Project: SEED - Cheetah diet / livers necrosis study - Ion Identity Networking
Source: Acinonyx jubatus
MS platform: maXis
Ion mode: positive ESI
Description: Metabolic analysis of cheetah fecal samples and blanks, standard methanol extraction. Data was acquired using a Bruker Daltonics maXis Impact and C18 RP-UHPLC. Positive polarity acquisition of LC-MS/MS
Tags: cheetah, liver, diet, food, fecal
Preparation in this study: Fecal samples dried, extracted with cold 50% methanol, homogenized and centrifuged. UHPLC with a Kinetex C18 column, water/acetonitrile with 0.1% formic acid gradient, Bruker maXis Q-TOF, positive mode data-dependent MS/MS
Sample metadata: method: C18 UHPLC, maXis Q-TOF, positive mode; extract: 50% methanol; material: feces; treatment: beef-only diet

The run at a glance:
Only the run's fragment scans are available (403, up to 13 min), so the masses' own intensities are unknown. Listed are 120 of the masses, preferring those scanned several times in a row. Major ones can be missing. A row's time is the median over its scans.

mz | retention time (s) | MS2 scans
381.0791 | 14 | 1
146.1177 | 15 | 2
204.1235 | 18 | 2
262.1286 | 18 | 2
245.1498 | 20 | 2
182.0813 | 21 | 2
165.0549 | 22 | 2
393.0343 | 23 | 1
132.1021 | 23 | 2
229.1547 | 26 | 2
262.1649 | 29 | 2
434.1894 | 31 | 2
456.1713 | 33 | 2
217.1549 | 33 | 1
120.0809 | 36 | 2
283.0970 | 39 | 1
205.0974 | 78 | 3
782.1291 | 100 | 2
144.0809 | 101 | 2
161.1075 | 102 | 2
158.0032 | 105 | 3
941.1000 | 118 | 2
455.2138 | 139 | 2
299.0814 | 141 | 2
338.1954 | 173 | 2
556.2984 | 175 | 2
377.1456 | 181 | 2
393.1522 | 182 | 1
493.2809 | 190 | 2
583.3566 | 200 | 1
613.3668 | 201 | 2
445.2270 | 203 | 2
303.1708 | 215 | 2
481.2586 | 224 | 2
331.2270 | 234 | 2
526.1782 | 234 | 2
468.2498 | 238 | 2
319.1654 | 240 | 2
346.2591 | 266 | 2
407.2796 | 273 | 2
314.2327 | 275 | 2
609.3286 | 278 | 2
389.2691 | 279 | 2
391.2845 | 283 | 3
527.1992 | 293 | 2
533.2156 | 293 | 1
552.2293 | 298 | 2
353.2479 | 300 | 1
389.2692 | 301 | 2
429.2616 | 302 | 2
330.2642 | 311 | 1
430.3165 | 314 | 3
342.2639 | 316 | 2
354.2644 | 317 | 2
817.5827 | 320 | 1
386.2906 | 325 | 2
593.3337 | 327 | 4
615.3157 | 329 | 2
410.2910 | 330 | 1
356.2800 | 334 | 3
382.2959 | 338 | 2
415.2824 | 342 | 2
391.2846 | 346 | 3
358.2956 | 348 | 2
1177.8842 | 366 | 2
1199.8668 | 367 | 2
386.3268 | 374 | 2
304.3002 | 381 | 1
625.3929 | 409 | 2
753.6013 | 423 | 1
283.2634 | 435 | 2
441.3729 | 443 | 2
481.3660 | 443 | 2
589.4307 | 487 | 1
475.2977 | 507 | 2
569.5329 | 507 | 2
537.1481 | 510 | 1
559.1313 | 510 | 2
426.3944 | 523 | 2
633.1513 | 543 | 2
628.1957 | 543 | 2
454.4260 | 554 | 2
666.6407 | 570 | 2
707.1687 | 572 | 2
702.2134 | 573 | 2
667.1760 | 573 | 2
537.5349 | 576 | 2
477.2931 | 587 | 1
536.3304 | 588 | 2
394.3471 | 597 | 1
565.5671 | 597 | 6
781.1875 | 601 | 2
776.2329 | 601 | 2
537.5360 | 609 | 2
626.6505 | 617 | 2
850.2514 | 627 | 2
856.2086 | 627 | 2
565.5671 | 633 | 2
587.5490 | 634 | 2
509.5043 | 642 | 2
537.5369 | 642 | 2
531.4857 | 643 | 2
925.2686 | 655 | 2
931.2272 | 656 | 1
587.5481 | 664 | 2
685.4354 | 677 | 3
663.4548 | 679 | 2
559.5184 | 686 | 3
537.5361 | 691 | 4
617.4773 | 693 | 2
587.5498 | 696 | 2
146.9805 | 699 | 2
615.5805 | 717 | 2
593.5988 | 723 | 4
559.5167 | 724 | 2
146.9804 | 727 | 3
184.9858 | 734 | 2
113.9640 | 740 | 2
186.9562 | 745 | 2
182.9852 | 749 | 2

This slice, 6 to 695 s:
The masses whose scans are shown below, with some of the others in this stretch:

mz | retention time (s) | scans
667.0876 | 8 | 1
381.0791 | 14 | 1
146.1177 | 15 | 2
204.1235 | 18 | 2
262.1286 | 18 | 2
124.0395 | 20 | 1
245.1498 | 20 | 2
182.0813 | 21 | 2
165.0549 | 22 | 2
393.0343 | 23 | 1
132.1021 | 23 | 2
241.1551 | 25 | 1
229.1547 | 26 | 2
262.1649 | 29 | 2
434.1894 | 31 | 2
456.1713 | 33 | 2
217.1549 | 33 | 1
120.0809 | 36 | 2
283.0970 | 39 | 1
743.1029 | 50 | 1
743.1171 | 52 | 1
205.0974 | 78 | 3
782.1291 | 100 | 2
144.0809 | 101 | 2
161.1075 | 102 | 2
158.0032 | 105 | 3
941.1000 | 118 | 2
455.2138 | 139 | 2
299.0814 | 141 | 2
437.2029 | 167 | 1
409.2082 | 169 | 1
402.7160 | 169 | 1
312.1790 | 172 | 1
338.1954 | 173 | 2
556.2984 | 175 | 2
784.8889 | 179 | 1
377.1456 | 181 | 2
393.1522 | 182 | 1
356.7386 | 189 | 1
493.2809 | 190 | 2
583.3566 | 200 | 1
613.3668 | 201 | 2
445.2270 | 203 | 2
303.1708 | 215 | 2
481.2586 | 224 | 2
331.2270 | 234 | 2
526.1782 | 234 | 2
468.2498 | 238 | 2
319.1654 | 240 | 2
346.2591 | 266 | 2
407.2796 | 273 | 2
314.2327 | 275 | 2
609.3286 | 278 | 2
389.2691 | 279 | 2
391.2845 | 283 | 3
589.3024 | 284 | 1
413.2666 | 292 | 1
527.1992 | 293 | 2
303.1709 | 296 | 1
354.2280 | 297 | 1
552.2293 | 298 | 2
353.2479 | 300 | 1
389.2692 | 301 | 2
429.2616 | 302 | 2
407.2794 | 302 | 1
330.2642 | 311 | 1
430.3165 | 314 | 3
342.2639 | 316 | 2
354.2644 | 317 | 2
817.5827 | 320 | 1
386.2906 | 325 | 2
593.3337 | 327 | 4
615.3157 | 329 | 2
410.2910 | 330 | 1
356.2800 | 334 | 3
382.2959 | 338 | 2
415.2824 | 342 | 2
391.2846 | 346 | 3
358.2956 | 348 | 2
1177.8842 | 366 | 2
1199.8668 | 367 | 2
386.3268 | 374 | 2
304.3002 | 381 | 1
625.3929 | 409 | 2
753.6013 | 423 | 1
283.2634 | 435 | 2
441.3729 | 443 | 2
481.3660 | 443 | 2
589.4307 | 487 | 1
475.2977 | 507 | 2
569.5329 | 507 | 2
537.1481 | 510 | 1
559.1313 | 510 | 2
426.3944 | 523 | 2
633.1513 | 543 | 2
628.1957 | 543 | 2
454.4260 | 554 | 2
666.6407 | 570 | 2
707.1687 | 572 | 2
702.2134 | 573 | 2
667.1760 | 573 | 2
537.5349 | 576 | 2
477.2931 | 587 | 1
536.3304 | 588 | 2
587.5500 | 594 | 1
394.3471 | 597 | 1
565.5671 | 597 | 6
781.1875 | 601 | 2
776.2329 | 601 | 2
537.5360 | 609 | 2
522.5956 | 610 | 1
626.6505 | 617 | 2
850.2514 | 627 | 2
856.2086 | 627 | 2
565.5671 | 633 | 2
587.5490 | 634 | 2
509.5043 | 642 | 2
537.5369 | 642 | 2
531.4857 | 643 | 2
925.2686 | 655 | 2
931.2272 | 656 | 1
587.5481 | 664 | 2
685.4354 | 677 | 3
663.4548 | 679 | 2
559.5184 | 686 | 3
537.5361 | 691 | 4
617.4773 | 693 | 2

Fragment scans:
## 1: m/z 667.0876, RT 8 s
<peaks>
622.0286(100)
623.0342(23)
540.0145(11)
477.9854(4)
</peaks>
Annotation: Reads as inorganic or metal-containing ion. This scan alone may not settle the call. Confidence 0.74.

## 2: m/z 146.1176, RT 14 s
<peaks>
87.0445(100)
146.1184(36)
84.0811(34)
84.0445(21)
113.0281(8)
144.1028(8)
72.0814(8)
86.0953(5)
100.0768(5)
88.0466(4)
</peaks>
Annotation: Tentatively Acetylcholine, CC(=O)OCC[N+](C)(C)C (C7H16NO2, [M]+). Confidence 0.56.
Peaks:
m/z 146.1184 precursor
m/z 100.0768 C5H10NO+ loss of C2H6O
m/z 87.0445 C4H7O2+ loss of C3H9N
m/z 84.0811 C5H10N+ loss of C2H6O2
m/z 84.0445 C4H6NO+
m/z 72.0814 C4H10N+ loss of C3H6O2
Structure candidates for C7H16NO2 [M]+, most likely first:
Acetylcholine, CC(=O)OCC[N+](C)(C)C: 56%
Deoxycarnitine, C[N+](C)(C)CCCC(=O)O: 9%
something else: 35%

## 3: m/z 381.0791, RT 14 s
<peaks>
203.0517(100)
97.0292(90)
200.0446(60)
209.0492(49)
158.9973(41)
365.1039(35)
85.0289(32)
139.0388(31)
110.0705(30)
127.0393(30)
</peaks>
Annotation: Best ion formula, uncertain: C12H22KO11+. This ion alone may not settle the call.

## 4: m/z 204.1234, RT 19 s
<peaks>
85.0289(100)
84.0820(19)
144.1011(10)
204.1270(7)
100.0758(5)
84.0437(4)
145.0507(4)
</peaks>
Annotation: The ion is C9H18NO4+. This scan alone may not settle the call. Confidence 0.98.
Peaks:
m/z 145.0507 C6H9O4+ loss of C3H9N
m/z 144.1011 C7H14NO2+ loss of C2H4O2
m/z 100.0758 C5H10NO+
m/z 85.0289 C4H5O2+
m/z 84.0437 C4H6NO+

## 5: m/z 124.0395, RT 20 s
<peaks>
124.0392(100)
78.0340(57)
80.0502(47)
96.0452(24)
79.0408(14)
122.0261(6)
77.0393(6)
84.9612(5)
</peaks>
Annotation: Likely nicotinic acid, O=C(O)c1cccnc1 (C6H5NO2, [M+H]+). Confidence 0.88.
Peaks:
m/z 124.0392 precursor
m/z 96.0452 C5H6NO+ loss of CO
m/z 80.0502 C5H6N+ loss of CO2
m/z 79.0408 C5H5N+•
m/z 78.0340 C5H4N+ loss of CH2O2
Structure candidates for C6H5NO2 [M+H]+, most likely first:
nicotinic acid, O=C(O)c1cccnc1: 88%
something else: 12%

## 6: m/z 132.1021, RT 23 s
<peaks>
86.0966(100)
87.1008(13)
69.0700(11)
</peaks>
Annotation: Tentatively Leucine, CC(C)CC(N)C(=O)O or a related isomer (C6H13NO2, [M+H]+). Confidence 0.56. Likely class: Carboxylic acids and derivatives.
Peaks:
m/z 86.0966 C5H12N+ loss of CH2O2
m/z 69.0700 C5H9+ loss of CH5NO2

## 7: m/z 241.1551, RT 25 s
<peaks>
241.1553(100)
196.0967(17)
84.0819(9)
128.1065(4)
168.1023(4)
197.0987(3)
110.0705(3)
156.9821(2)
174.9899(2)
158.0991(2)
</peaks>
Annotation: The ion is C12H21N2O3+. This scan alone may not settle the call. Confidence 0.97.
Peaks:
m/z 241.1553 precursor
m/z 196.0967 C10H14NO3+ loss of C2H7N
m/z 168.1023 C9H14NO2+ loss of C3H7NO
m/z 128.1065 C7H14NO+

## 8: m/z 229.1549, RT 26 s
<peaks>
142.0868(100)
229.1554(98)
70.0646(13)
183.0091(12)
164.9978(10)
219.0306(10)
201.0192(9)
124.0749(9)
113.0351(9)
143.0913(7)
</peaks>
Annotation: The ion is C11H21N2O3+. This scan alone may not settle the call. Confidence 0.96.
Peaks:
m/z 229.1554 precursor
m/z 142.0868 C7H12NO2+ loss of C4H9NO
m/z 124.0749 C7H10NO+
m/z 113.0351 C4H5N2O2+
m/z 70.0646 C4H8N+
Structure candidates for C11H20N2O3 [M]+, most likely first:
Tmap, CC(C(=O)N1CCCC1C(=O)[O-])[N+](C)(C)C: 25%
something else: 75%

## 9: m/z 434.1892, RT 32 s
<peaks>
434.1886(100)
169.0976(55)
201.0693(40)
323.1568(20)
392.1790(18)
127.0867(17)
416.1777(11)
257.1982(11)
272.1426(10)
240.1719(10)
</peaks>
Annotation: C17H32N5O4S2+; most likely C17H31N5O4S2 as [M+H]+. No structure assigned. Confidence 0.85.
Peaks:
m/z 434.1886 precursor
m/z 416.1777 C17H30N5O3S2+ loss of H2O
m/z 392.1790 C15H30N5O3S2+ loss of C2H2O
m/z 323.1568 C12H27N4O2S2+
m/z 272.1426 C12H22N3O2S+
m/z 257.1982 C12H25N4O2+
m/z 169.0976 C8H13N2O2+
m/z 127.0867 C6H11N2O+

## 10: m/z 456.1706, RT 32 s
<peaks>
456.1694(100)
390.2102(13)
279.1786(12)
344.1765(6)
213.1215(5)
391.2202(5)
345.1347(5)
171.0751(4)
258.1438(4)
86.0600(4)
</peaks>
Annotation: Elutes with scan 9, and the two masses fit one molecule, C17H31N5O4S2, as [M+H]+ there and [M+Na]+ here. That would make the ion C17H31N5NaO4S2+.
Peaks:
m/z 456.1694 precursor
m/z 391.2202 C17H30N5NaO4+•
m/z 390.2102 C17H29N5NaO4+ loss of H2S2
m/z 279.1786 C12H24N4NaO2+
m/z 213.1215 C8H18N2NaO3+
m/z 86.0600 C4H8NO+

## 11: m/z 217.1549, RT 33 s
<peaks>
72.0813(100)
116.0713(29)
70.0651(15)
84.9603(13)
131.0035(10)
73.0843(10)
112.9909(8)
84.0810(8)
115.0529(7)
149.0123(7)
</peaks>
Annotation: Best ion formula, uncertain: C10H21N2O3+. The call may need more than this one scan. Confidence 0.80.
Peaks:
m/z 116.0713 C5H10NO2+
m/z 84.0810 C5H10N+
m/z 72.0813 C4H10N+
m/z 70.0651 C4H8N+
Structure candidates for C10H20N2O3 [M+H]+, most likely first:
Valylvaline, CC(C)C(N)C(=O)NC(C(=O)O)C(C)C: 11%
something else: 89%

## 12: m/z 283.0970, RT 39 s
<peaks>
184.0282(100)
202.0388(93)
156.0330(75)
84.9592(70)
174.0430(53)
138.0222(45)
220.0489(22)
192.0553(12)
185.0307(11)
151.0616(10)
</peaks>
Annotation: Likely calcium adduct ion: CaC11H19N2O4+. Confidence 0.78.

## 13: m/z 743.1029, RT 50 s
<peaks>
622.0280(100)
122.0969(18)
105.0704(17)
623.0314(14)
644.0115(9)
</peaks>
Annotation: By mass alone: 122.0969 C8H12N+, 105.0704 C8H9+.

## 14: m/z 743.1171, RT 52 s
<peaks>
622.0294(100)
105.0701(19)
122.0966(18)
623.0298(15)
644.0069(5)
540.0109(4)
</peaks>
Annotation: By mass alone: 122.0966 C8H12N+, 105.0701 C8H9+.

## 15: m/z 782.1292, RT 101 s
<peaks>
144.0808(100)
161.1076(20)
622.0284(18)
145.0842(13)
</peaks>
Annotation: By mass alone: 161.1076 C10H13N2+, 144.0808 C10H10N+.

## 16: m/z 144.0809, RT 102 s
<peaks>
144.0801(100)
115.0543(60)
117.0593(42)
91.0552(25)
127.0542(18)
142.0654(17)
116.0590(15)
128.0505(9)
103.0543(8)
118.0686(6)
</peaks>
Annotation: The ion is C10H10N+. This scan alone may not settle the call. Confidence 0.98.
Peaks:
m/z 144.0801 precursor
m/z 128.0505 C9H6N+ loss of CH4
m/z 127.0542 C10H7+ loss of NH3
m/z 115.0543 C9H7+ loss of CH3N
m/z 103.0543 C8H7+ loss of C2H3N
m/z 91.0552 C7H7+ loss of C3H3N

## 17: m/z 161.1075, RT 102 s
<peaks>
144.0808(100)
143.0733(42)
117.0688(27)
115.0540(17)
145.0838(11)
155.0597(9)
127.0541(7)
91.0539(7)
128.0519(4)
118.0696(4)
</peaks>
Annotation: Likely Tryptamine, NCCc1c[nH]c2ccccc12 (C10H12N2, [M+H]+). Confidence 0.83.
Peaks:
m/z 144.0808 C10H10N+ loss of NH3
m/z 143.0733 C10H9N+•
m/z 115.0540 C9H7+ loss of CH6N2
m/z 91.0539 C7H7+ loss of C3H6N2
Structure candidates for C10H12N2 [M+H]+, most likely first:
Tryptamine, NCCc1c[nH]c2ccccc12: 83%
something else: 17%

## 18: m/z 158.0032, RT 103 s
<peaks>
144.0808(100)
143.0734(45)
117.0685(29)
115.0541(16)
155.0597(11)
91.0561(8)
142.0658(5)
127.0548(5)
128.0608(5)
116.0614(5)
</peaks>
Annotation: No annotation.

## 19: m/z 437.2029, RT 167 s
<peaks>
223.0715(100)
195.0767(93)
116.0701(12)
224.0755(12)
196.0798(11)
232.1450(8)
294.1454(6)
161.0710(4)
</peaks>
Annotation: Best ion formula, uncertain: C20H29N4O7+. Confidence 0.58.
Peaks:
m/z 294.1454 C14H20N3O4+
m/z 232.1450 C13H18N3O+
m/z 223.0715 C10H11N2O4+
m/z 195.0767 C9H11N2O3+
m/z 161.0710 C9H9N2O+
m/z 116.0701 C5H10NO2+

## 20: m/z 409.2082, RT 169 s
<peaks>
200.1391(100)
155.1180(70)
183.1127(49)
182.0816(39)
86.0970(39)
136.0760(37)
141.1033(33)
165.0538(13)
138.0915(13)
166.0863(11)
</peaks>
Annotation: Tentatively Asn-Leu-Tyr, CC(C)CC(NC(=O)C(N)CC(N)=O)C(=O)NC(Cc1ccc(O)cc1)C(=O)O or a related isomer (C19H28N4O6, [M+H]+). Confidence 0.52.
Peaks:
m/z 200.1391 C9H18N3O2+
m/z 183.1127 C9H15N2O2+
m/z 182.0816 C9H12NO3+
m/z 166.0863 C9H12NO2+
m/z 165.0538 C7H7N3O2+•
m/z 155.1180 C8H15N2O+
m/z 141.1033 C7H13N2O+
m/z 138.0915 C8H12NO+
m/z 136.0760 C8H10NO+
m/z 86.0970 C5H12N+
Structure candidates for C19H28N4O6 [M+H]+, most likely first:
Asn-Leu-Tyr, CC(C)CC(NC(=O)C(N)CC(N)=O)C(=O)NC(Cc1ccc(O)cc1)C(=O)O: 42%
Asn-Ile-Tyr, CCC(C)C(NC(=O)C(N)CC(N)=O)C(=O)NC(Cc1ccc(O)cc1)C(=O)O: 10%
something else: 48%

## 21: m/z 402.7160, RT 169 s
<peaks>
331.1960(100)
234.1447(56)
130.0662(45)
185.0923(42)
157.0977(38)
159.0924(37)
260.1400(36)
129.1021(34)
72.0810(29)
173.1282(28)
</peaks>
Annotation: By mass alone: 159.0924 C10H11N2+, 157.0977 C7H13N2O2+, 129.1021 C6H13N2O+, 72.0810 C4H10N+.

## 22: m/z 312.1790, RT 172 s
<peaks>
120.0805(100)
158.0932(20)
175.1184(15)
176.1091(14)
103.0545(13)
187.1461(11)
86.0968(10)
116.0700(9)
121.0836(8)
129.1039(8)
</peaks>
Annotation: By mass alone: 120.0805 C8H10N+, 103.0545 C8H7+, 86.0968 C5H12N+.

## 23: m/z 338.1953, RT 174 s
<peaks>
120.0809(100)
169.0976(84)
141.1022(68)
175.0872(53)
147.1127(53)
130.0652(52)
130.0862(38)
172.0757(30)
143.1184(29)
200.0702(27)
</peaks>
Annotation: By mass alone: 147.1127 C6H15N2O2+, 143.1184 C7H15N2O+, 141.1022 C7H13N2O+, 130.0862 C6H12NO2+, 130.0652 C9H8N+, 120.0809 C8H10N+.

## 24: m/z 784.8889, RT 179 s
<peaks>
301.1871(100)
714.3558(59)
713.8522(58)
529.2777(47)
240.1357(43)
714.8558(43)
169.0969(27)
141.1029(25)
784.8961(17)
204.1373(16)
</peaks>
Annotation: By mass alone: 141.1029 C7H13N2O+.

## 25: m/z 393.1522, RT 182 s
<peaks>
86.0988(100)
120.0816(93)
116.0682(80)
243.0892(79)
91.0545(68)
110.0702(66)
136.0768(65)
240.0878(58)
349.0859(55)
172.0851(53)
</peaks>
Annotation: C16H21N6O6+; most likely C16H20N6O6 as [M+H]+. No structure assigned. This scan alone may not settle the call. Confidence 0.77.
Peaks:
m/z 120.0816 C8H10N+
m/z 91.0545 C7H7+
Structure candidates for C16H20N6O6 [M+H]+, most likely first:
COC(=O)NC(C(=O)OC)C(O)Cc1c(C)nc2n(C)c3nc[nH]c3c(=O)n12: 39%
something else: 61%

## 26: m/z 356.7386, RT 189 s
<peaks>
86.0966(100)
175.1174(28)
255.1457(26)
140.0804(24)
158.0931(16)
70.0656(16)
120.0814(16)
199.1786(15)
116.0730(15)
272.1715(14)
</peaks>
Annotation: By mass alone: 120.0814 C8H10N+, 86.0966 C5H12N+, 70.0656 C4H8N+.

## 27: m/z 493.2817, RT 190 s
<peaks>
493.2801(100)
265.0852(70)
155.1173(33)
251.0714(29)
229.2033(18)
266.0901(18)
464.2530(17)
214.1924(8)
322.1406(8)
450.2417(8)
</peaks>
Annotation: Tentatively O=C1C2c3cc(ccc3OC2c2ccc(O)cc2)C2CC(O)=NCCCN1CCCCNCCCN2 or a related isomer (C28H36N4O4, [M+H]+). Confidence 0.51.
Peaks:
m/z 493.2801 precursor
m/z 251.0714 C16H11O3+
m/z 229.2033 C11H25N4O+
m/z 214.1924 C11H24N3O+
m/z 155.1173 C8H15N2O+
Structure candidates for C28H36N4O4 [M+H]+, most likely first:
O=C1C2c3cc(ccc3OC2c2ccc(O)cc2)C2CC(O)=NCCCN1CCCCNCCCN2: 35%
O=C1CC2NCCCNCCCCN(CCCN1)C(=O)C=Cc1ccc(O)c(c1)Oc1ccc2cc1: 12%
O=C1CC2NCCCNCCCCN(CCCN1)C(=O)C1c3c(cccc32)OC1c1ccc(O)cc1: 11%
O=C1CC2NCCCCNCCCN(CCCN1)C(=O)C1c3cc2ccc3OC1c1ccc(O)cc1: 6%
something else: 36%

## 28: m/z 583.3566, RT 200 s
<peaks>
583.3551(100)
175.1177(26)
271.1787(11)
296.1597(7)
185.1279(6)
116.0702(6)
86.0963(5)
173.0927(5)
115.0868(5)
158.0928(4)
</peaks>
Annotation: By mass alone: 173.0927 C7H13N2O3+, 158.0928 C6H12N3O2+, 116.0702 C5H10NO2+, 115.0868 C5H11N2O+, 86.0963 C5H12N+.

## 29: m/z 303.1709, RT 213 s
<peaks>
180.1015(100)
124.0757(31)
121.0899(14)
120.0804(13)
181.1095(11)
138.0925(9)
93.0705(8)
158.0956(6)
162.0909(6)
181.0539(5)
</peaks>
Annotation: Best ion formula, uncertain: C17H23N2O3+. Confidence 0.53.
Peaks:
m/z 181.1095 C10H15NO2+•
m/z 180.1015 C10H14NO2+
m/z 162.0909 C10H12NO+
m/z 124.0757 C7H10NO+
m/z 120.0804 C8H10N+
m/z 93.0705 C7H9+

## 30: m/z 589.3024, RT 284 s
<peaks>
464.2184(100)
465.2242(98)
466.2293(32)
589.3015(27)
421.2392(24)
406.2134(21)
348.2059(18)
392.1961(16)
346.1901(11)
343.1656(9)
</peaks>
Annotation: C33H41N4O6+; most likely C33H40N4O6 as [M+H]+. No structure assigned. Confidence 0.87.
Peaks:
m/z 589.3015 precursor
m/z 464.2184 C26H30N3O5+
m/z 406.2134 C24H28N3O3+
m/z 392.1961 C23H26N3O3+
m/z 348.2059 C19H28N2O4+•
m/z 346.1901 C19H26N2O4+•
m/z 343.1656 C19H23N2O4+
Structure candidates for C33H40N4O6 [M+H]+, most likely first:
CC=C1C(=CC2=NC(=Cc3[nH]c(CC4NC(=O)C(CC)=C4C)c(C)c3CCC(=O)O)C(CCC(=O)O)=C2C)NC(=O)C1C (in silico): 13%
something else: 87%

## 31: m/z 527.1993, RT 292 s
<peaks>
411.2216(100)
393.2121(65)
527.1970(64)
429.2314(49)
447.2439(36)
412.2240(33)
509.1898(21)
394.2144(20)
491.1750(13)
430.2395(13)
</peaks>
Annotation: Ranked ion formulas (unconfirmed): C23H35N4O6S2+ 0.15. Neutral losses: H2O to 509.1898, SO3 to 447.2439.

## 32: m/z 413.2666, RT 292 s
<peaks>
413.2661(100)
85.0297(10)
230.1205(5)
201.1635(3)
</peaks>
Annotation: Best ion formula, uncertain: C24H38NaO4+. This scan alone may not settle the call.

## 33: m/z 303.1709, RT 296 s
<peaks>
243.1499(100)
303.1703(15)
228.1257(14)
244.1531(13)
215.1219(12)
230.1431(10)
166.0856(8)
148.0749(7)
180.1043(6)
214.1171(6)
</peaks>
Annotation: Tentatively CCC1=C(C)C(=O)NC1=Cc1[nH]c(C)c(CCC(=O)O)c1C or a related isomer (C17H22N2O3, [M+H]+). Confidence 0.51.
Peaks:
m/z 303.1703 precursor
m/z 243.1499 C15H19N2O+ loss of C2H4O2
m/z 228.1257 C14H16N2O+•
m/z 166.0856 C9H12NO2+
m/z 148.0749 C9H10NO+
Structure candidates for C17H22N2O3 [M+H]+, most likely first:
CCC1=C(C)C(=O)NC1=Cc1[nH]c(C)c(CCC(=O)O)c1C: 20%
CCC1=C(CC)C(=Cc2[nH]cc(CCC(=O)O)c2C)NC1=O: 4%
CCC1=C(C)C(=O)NC1=Cc1cc(C)c(CCCC(=O)O)[nH]1: 3%
something else: 73%

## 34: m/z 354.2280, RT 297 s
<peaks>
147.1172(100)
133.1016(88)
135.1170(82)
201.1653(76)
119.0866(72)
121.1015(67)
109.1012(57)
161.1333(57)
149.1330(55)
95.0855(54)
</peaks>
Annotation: Best ion formula, uncertain: C19H32NO5+. This scan alone may not settle the call. Confidence 0.75.
Peaks:
m/z 161.1333 C12H17+
m/z 149.1330 C11H17+
m/z 147.1172 C11H15+
m/z 135.1170 C10H15+
m/z 133.1016 C10H13+
m/z 121.1015 C9H13+
m/z 119.0866 C9H11+
m/z 109.1012 C8H13+
m/z 95.0855 C7H11+

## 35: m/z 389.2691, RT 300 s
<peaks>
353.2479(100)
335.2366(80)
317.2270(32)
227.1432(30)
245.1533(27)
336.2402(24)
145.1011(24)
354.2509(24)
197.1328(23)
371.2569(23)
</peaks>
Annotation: Likely 7-Ketodeoxycholic acid, CC(CCC(=O)O)C1CCC2C3C(=O)CC4CC(O)CCC4(C)C3CC(O)C12C (C24H38O5, [M+H-H2O]+). Confidence 0.74. Likely class: Steroids and steroid derivatives.
Peaks:
m/z 353.2479 C24H33O2+ loss of 2 H2O
m/z 335.2366 C24H31O+ loss of 3 H2O
m/z 317.2270 C24H29+
m/z 245.1533 C16H21O2+
m/z 227.1432 C16H19O+
m/z 197.1328 C15H17+
m/z 145.1011 C11H13+
Structure candidates, most likely first:
7-Ketodeoxycholic acid, CC(CCC(=O)O)C1CCC2C3C(=O)CC4CC(O)CCC4(C)C3CC(O)C12C as [M+H-H2O]+: 74%
9(11),(5beta)-Cholenic acid-3alpha-ol-12-one, CC(CCC(=O)O)C1CCC2C3CCC4CC(O)CCC4(C)C3=CC(=O)C12C as [M+H]+: 4%
something else: 22%

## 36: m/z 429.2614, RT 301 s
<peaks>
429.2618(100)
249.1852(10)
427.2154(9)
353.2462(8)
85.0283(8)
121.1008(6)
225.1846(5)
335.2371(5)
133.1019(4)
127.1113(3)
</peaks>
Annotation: C24H38NaO5+; most likely C24H38O5 as [M+Na]+. No structure assigned. Confidence 0.87.
Peaks:
m/z 429.2618 precursor
m/z 353.2462 C22H34NaO2+ loss of C2H4O3
m/z 335.2371 C24H31O+
m/z 249.1852 C16H25O2+
m/z 225.1846 C14H25O2+
m/z 133.1019 C10H13+
m/z 127.1113 C8H15O+
m/z 121.1008 C9H13+
m/z 85.0283 C4H5O2+
Structure candidates for C24H38O5 [M+Na]+, most likely first:
3alpha,6beta,7beta-Trihydroxy-5beta-chol-22-en-24-oic Acid, CC(C=CC(=O)O)C1CCC2C3C(O)C(O)C4CC(O)CCC4(C)C3CCC12C: 8%
3-alpha-7-beta-12-keto, CC(CCC(=O)O)C1CCC2C3C(O)CC4CC(O)CCC4(C)C3CC(=O)C12C: 6%
something else: 86%

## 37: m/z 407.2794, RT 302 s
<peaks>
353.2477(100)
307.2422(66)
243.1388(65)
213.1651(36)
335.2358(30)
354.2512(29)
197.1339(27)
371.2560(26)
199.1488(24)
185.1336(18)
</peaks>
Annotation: Comes out with scan 36, and the two masses fit one molecule, C24H38O5, as [M+Na]+ there and [M+H]+ here. The ion is then C24H39O5+.

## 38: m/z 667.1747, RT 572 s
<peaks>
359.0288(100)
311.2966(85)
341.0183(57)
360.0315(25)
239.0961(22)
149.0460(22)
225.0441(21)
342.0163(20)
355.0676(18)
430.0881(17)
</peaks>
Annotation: Reads as siloxane background ion. Confidence 0.95.

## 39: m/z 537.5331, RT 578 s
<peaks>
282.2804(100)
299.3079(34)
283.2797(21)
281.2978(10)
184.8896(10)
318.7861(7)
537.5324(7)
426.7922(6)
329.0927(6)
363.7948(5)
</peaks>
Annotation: Tentatively N-[2-(hexadecanoylamino)ethyl]hexadecanamide, CCCCCCCCCCCCCCCC(=O)NCCNC(=O)CCCCCCCCCCCCCCC or a related isomer (C34H68N2O2, [M+H]+). Confidence 0.64. Likely class: Fatty Acyls.
Peaks:
m/z 537.5324 precursor
m/z 282.2804 C18H36NO+

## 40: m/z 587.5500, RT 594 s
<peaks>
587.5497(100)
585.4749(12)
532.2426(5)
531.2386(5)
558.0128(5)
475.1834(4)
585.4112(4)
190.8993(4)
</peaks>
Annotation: The ion is C36H72N2NaO2+. This ion alone may not settle the call.

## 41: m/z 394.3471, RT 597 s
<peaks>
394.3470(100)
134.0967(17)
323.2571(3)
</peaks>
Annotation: Tentatively DODPA, CC(C)(C)CC(C)(C)c1ccc(Nc2ccc(C(C)(C)CC(C)(C)C)cc2)cc1 (C28H43N, [M+H]+). Confidence 0.53.
Peaks:
m/z 394.3470 precursor
m/z 134.0967 C9H12N+
Structure candidates for C28H43N [M+H]+, most likely first:
DODPA, CC(C)(C)CC(C)(C)c1ccc(Nc2ccc(C(C)(C)CC(C)(C)C)cc2)cc1: 53%
CCCCCC(C)(C)c1ccc(Nc2ccc(C(C)(C)CCCCC)cc2)cc1: 8%
CCC(C)(C)C(C)(C)c1ccc(Nc2ccc(C(C)(C)C(C)(C)CC)cc2)cc1: 6%
something else: 33%

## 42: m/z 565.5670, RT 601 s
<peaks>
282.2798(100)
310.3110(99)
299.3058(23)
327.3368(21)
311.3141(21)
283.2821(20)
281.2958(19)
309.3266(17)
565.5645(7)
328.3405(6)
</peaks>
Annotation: [M+H]+ of C36H72N2O2; probably N-[2-(hexadecanoylamino)ethyl]octadecanamide, CCCCCCCCCCCCCCCCCC(=O)NCCNC(=O)CCCCCCCCCCCCCCC or a near isomer. Confidence 0.73.
Peaks:
m/z 565.5645 precursor
m/z 327.3368 C20H43N2O+
m/z 310.3110 C20H40NO+
m/z 309.3266 C20H41N2+
m/z 299.3058 C18H39N2O+
m/z 282.2798 C18H36NO+
m/z 281.2958 C18H37N2+

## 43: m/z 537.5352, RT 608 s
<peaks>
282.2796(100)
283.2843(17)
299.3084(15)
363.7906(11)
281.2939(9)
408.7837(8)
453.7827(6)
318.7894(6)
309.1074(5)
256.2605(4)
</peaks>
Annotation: Tentatively N-[2-(hexadecanoylamino)ethyl]hexadecanamide, CCCCCCCCCCCCCCCC(=O)NCCNC(=O)CCCCCCCCCCCCCCC or a related isomer (C34H68N2O2, [M+H]+). Confidence 0.63.
Peaks:
m/z 282.2796 C18H36NO+

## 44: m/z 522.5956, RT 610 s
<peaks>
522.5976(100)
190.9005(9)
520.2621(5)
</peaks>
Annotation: Best ion formula, uncertain: C36H76N+. This scan alone may not settle the call.

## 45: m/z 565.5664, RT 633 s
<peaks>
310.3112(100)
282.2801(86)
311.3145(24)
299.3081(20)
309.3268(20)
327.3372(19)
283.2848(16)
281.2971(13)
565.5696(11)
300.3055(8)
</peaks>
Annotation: [M+H]+ of C36H72N2O2; probably N-[2-(hexadecanoylamino)ethyl]octadecanamide, CCCCCCCCCCCCCCCCCC(=O)NCCNC(=O)CCCCCCCCCCCCCCC or a near isomer. Confidence 0.73.
Peaks:
m/z 565.5696 precursor
m/z 327.3372 C20H43N2O+
m/z 310.3112 C20H40NO+
m/z 309.3268 C20H41N2+
m/z 282.2801 C18H36NO+

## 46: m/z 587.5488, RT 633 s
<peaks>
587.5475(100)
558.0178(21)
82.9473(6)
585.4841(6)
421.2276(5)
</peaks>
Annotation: Elutes with scan 45, and the two masses fit one molecule, C36H72N2O2, as [M+H]+ there and [M+Na]+ here. That would make the ion C36H72N2NaO2+.

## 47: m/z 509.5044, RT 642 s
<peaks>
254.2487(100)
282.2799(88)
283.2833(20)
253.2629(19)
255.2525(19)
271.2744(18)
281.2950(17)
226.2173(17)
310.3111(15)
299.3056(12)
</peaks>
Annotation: Tentatively N-[2-(tetradecanoylamino)ethyl]hexadecanamide, CCCCCCCCCCCCCCCC(=O)NCCNC(=O)CCCCCCCCCCCCC or a related isomer (C32H64N2O2, [M+H]+). Confidence 0.50.
Peaks:
m/z 310.3111 C20H40NO+
m/z 299.3056 C18H39N2O+
m/z 282.2799 C18H36NO+
m/z 281.2950 C18H37N2+
m/z 271.2744 C16H35N2O+
m/z 254.2487 C16H32NO+
m/z 226.2173 C14H28NO+

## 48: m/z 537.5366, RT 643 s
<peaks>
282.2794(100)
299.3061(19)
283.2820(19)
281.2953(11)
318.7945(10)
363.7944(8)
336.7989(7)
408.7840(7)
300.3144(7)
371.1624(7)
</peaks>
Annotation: Tentatively N-[2-(hexadecanoylamino)ethyl]hexadecanamide, CCCCCCCCCCCCCCCC(=O)NCCNC(=O)CCCCCCCCCCCCCCC or a related isomer (C34H68N2O2, [M+H]+). Confidence 0.65.
Peaks:
m/z 299.3061 C18H39N2O+
m/z 282.2794 C18H36NO+
m/z 281.2953 C18H37N2+

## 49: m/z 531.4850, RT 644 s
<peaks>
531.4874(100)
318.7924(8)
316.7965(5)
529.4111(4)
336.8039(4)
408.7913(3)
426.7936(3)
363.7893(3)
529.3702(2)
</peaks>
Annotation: Appears at about the same time as scan 47, and the two masses fit one molecule, C32H64N2O2, as [M+H]+ there and [M+Na]+ here. The ion is then C32H64N2NaO2+.

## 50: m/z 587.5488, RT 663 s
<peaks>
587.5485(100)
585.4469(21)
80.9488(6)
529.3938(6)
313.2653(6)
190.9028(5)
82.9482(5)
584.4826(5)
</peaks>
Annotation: Reads as inorganic or metal-containing ion. This scan alone may not settle the call. Confidence 0.78.

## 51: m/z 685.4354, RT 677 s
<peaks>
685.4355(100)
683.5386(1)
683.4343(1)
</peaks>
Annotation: The ion is C42H63NaO4P+. This ion alone may not settle the call.

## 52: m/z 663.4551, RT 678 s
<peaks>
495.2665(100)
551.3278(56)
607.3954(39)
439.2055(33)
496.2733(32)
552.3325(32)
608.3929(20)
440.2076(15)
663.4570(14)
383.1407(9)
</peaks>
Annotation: Level 2: Tris(2,4-di-tert-butylphenyl)phosphate | C42H63O4P | [M+H]+ | CC(C)(C)c1ccc(OP(=O)(Oc2ccc(C(C)(C)C)cc2C(C)(C)C)Oc2ccc(C(C)(C)C)cc2C(C)(C)C)c(C(C)(C)C)c1 Regioisomers cannot be ruled out by MS2.
Peaks:
m/z 663.4570 precursor
m/z 551.3278 C34H48O4P+
m/z 496.2733 C30H41O4P+•
m/z 495.2665 C30H40O4P+
m/z 383.1407 C22H24O4P+

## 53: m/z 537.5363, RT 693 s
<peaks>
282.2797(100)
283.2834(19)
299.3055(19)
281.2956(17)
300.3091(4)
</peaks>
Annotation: Tentatively N-[2-(hexadecanoylamino)ethyl]hexadecanamide, CCCCCCCCCCCCCCCC(=O)NCCNC(=O)CCCCCCCCCCCCCCC or a related isomer (C34H68N2O2, [M+H]+). Confidence 0.68.
Peaks:
m/z 299.3055 C18H39N2O+
m/z 282.2797 C18H36NO+
m/z 281.2956 C18H37N2+

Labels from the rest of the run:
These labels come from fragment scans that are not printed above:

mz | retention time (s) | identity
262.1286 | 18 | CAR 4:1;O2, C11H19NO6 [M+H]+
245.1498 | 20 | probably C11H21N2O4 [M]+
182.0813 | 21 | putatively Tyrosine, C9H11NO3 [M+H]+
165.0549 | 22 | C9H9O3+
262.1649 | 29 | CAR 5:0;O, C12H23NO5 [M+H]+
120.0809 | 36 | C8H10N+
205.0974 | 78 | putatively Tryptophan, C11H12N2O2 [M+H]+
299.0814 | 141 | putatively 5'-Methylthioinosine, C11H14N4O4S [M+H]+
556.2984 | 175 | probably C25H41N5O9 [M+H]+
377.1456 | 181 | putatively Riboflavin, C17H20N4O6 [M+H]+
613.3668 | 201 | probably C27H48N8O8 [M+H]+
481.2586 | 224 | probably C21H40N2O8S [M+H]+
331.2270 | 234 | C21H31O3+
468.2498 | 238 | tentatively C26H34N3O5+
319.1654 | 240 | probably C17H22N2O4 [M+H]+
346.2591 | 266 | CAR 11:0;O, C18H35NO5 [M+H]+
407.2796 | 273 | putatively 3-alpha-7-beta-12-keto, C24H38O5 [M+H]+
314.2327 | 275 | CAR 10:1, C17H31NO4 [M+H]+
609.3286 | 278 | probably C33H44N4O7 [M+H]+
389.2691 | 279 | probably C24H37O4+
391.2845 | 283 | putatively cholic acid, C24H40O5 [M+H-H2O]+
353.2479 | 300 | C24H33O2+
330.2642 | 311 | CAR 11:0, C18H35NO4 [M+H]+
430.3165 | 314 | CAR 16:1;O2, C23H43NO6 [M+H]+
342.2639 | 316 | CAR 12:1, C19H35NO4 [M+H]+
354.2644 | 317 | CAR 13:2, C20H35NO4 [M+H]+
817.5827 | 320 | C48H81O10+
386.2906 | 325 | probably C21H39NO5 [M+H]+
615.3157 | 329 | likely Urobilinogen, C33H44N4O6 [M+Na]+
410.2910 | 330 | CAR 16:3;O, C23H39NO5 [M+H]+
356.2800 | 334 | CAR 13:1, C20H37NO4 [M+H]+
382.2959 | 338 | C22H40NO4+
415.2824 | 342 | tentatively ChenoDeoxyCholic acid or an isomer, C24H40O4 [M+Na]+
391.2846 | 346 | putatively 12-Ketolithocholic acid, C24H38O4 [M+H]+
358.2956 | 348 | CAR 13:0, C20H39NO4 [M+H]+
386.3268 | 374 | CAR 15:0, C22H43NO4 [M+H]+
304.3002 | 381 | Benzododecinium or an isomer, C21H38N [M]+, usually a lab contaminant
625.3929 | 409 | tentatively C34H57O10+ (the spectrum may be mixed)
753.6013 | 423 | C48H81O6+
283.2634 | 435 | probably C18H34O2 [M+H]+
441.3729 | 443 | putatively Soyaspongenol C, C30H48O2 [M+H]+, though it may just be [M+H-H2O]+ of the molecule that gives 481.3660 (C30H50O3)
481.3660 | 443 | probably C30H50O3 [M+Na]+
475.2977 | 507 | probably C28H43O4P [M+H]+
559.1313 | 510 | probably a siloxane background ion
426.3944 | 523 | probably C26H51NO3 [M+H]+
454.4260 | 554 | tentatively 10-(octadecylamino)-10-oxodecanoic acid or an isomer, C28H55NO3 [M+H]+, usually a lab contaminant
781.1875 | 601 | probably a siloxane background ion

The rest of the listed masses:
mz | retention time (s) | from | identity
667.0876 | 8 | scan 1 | probably an inorganic or metal-containing ion
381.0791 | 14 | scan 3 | tentatively C12H22KO11+
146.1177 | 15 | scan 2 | tentatively Acetylcholine, C7H16NO2 [M]+
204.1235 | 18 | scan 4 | probably C9H18NO4+
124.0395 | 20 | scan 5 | likely nicotinic acid, C6H5NO2 [M+H]+
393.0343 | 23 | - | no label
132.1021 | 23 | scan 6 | tentatively Leucine or an isomer, C6H13NO2 [M+H]+
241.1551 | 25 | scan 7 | probably C12H21N2O3+
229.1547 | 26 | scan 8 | probably C11H21N2O3+
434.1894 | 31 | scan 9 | probably C17H31N5O4S2 [M+H]+
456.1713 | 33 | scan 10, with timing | probably [M+Na]+ of the molecule that gives 434.1894 (C17H31N5O4S2)
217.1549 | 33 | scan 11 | tentatively C10H21N2O3+
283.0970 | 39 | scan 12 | probably a calcium adduct ion
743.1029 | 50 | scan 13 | no label
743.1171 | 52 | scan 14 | no label
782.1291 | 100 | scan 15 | no label
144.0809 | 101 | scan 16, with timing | probably [M+H-NH3]+ of the molecule that gives 161.1075 (likely Tryptamine)
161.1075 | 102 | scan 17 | likely Tryptamine, C10H12N2 [M+H]+
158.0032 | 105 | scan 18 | no label
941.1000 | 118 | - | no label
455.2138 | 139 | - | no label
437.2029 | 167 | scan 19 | tentatively C20H29N4O7+
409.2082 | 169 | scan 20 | tentatively Asn-Leu-Tyr or an isomer, C19H28N4O6 [M+H]+
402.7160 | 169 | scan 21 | no label
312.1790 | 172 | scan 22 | no label
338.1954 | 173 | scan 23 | no label
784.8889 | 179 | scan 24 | no label
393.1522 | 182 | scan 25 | probably C16H20N6O6 [M+H]+
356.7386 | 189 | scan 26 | no label
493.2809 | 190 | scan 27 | tentatively O=C1C2c3cc(ccc3OC2c2ccc(O)cc2)C2CC(O)=NCCCN1CCCCNCCCN2 or an isomer, C28H36N4O4 [M+H]+
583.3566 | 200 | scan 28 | no label
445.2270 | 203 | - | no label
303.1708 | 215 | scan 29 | tentatively C17H23N2O3+
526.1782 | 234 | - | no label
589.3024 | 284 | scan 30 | probably C33H40N4O6 [M+H]+
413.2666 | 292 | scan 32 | tentatively C24H38NaO4+
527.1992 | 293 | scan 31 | no label
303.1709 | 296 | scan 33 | tentatively CCC1=C(C)C(=O)NC1=Cc1[nH]c(C)c(CCC(=O)O)c1C or an isomer, C17H22N2O3 [M+H]+
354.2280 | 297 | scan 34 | tentatively C19H32NO5+
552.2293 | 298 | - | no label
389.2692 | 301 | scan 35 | likely 7-Ketodeoxycholic acid, C24H38O5 [M+H-H2O]+
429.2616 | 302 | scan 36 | probably C24H38O5 [M+Na]+
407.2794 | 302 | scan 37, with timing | probably [M+H]+ of the molecule that gives 429.2616 (C24H38O5)
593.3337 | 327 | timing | probably [M+H]+ of the molecule that gives 615.3157 (likely Urobilinogen)
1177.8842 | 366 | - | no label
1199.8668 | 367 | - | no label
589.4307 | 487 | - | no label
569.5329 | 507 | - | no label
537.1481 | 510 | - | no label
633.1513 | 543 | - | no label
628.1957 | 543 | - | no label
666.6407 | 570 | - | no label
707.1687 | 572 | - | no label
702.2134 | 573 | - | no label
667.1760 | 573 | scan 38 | probably a siloxane background ion
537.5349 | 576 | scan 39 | tentatively N-[2-(hexadecanoylamino)ethyl]hexadecanamide or an isomer, C34H68N2O2 [M+H]+, usually a lab contaminant
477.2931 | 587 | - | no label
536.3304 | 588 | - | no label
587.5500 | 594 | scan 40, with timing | probably [M+Na]+ of the molecule that gives 565.5671 (likely N-[2-(hexadecanoylamino)ethyl]octadecanamide or an isomer), usually a lab contaminant
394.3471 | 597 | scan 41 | tentatively DODPA, C28H43N [M+H]+, usually a lab contaminant
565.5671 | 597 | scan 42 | likely N-[2-(hexadecanoylamino)ethyl]octadecanamide or an isomer, C36H72N2O2 [M+H]+, usually a lab contaminant
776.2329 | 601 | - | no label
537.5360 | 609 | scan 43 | tentatively N-[2-(hexadecanoylamino)ethyl]hexadecanamide or an isomer, C34H68N2O2 [M+H]+, usually a lab contaminant
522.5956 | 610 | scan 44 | tentatively C36H76N+
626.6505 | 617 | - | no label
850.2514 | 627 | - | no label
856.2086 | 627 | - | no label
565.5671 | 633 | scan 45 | likely N-[2-(hexadecanoylamino)ethyl]octadecanamide or an isomer, C36H72N2O2 [M+H]+, usually a lab contaminant
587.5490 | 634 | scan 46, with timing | probably [M+Na]+ of the molecule that gives 565.5671 (likely N-[2-(hexadecanoylamino)ethyl]octadecanamide or an isomer), usually a lab contaminant
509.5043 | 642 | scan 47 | tentatively N-[2-(tetradecanoylamino)ethyl]hexadecanamide or an isomer, C32H64N2O2 [M+H]+, usually a lab contaminant
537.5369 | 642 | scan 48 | tentatively N-[2-(hexadecanoylamino)ethyl]hexadecanamide or an isomer, C34H68N2O2 [M+H]+, usually a lab contaminant
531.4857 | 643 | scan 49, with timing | probably [M+Na]+ of the molecule that gives 509.5043 (C32H64N2O2), usually a lab contaminant
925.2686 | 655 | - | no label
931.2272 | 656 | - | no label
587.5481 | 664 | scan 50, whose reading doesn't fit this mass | no label
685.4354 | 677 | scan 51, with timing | probably [M+Na]+ of the molecule that gives 663.4548 (putatively Tris(2,4-di-tert-butylphenyl)phosphate), usually a lab contaminant
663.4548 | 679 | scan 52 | putatively Tris(2,4-di-tert-butylphenyl)phosphate, C42H63O4P [M+H]+, usually a lab contaminant
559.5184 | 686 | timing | probably [M+Na]+ of the molecule that gives 537.5361 (tentatively N-[2-(hexadecanoylamino)ethyl]hexadecanamide or an isomer), usually a lab contaminant
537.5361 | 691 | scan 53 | tentatively N-[2-(hexadecanoylamino)ethyl]hexadecanamide or an isomer, C34H68N2O2 [M+H]+, usually a lab contaminant
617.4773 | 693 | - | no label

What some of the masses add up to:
- At 31 s, 2 masses probably come from one molecule, C17H31N5O4S2: 434.1894 [M+H]+ and 456.1713 [M+Na]+.
- At 102 s, 2 masses probably come from one molecule, likely Tryptamine (C10H12N2): 161.1075 [M+H]+ and 144.0809 [M+H-NH3]+.
- At 302 s, 2 masses probably come from one molecule, C24H38O5: 429.2616 [M+Na]+ and 407.2794 [M+H]+.
- At 329 s, 2 masses probably come from one molecule, likely Urobilinogen (C33H44N4O6): 615.3157 [M+Na]+ and 593.3337 [M+H]+.
- At 597 s, 2 masses probably come from one molecule, likely N-[2-(hexadecanoylamino)ethyl]octadecanamide or an isomer (C36H72N2O2), usually a lab contaminant: 565.5671 [M+H]+ and 587.5500 [M+Na]+.
- At 633 s, 2 masses probably come from one molecule, likely N-[2-(hexadecanoylamino)ethyl]octadecanamide or an isomer (C36H72N2O2), usually a lab contaminant: 565.5671 [M+H]+ and 587.5490 [M+Na]+.
- At 642 s, 2 masses probably come from one molecule, tentatively N-[2-(tetradecanoylamino)ethyl]hexadecanamide or an isomer (C32H64N2O2), usually a lab contaminant: 509.5043 [M+H]+ and 531.4857 [M+Na]+.
- At 679 s, 2 masses probably come from one molecule, putatively Tris(2,4-di-tert-butylphenyl)phosphate (C42H63O4P), usually a lab contaminant: 663.4548 [M+H]+ and 685.4354 [M+Na]+.
- At 691 s, 2 masses probably come from one molecule, tentatively N-[2-(hexadecanoylamino)ethyl]hexadecanamide or an isomer (C34H68N2O2), usually a lab contaminant: 537.5361 [M+H]+ and 559.5184 [M+Na]+.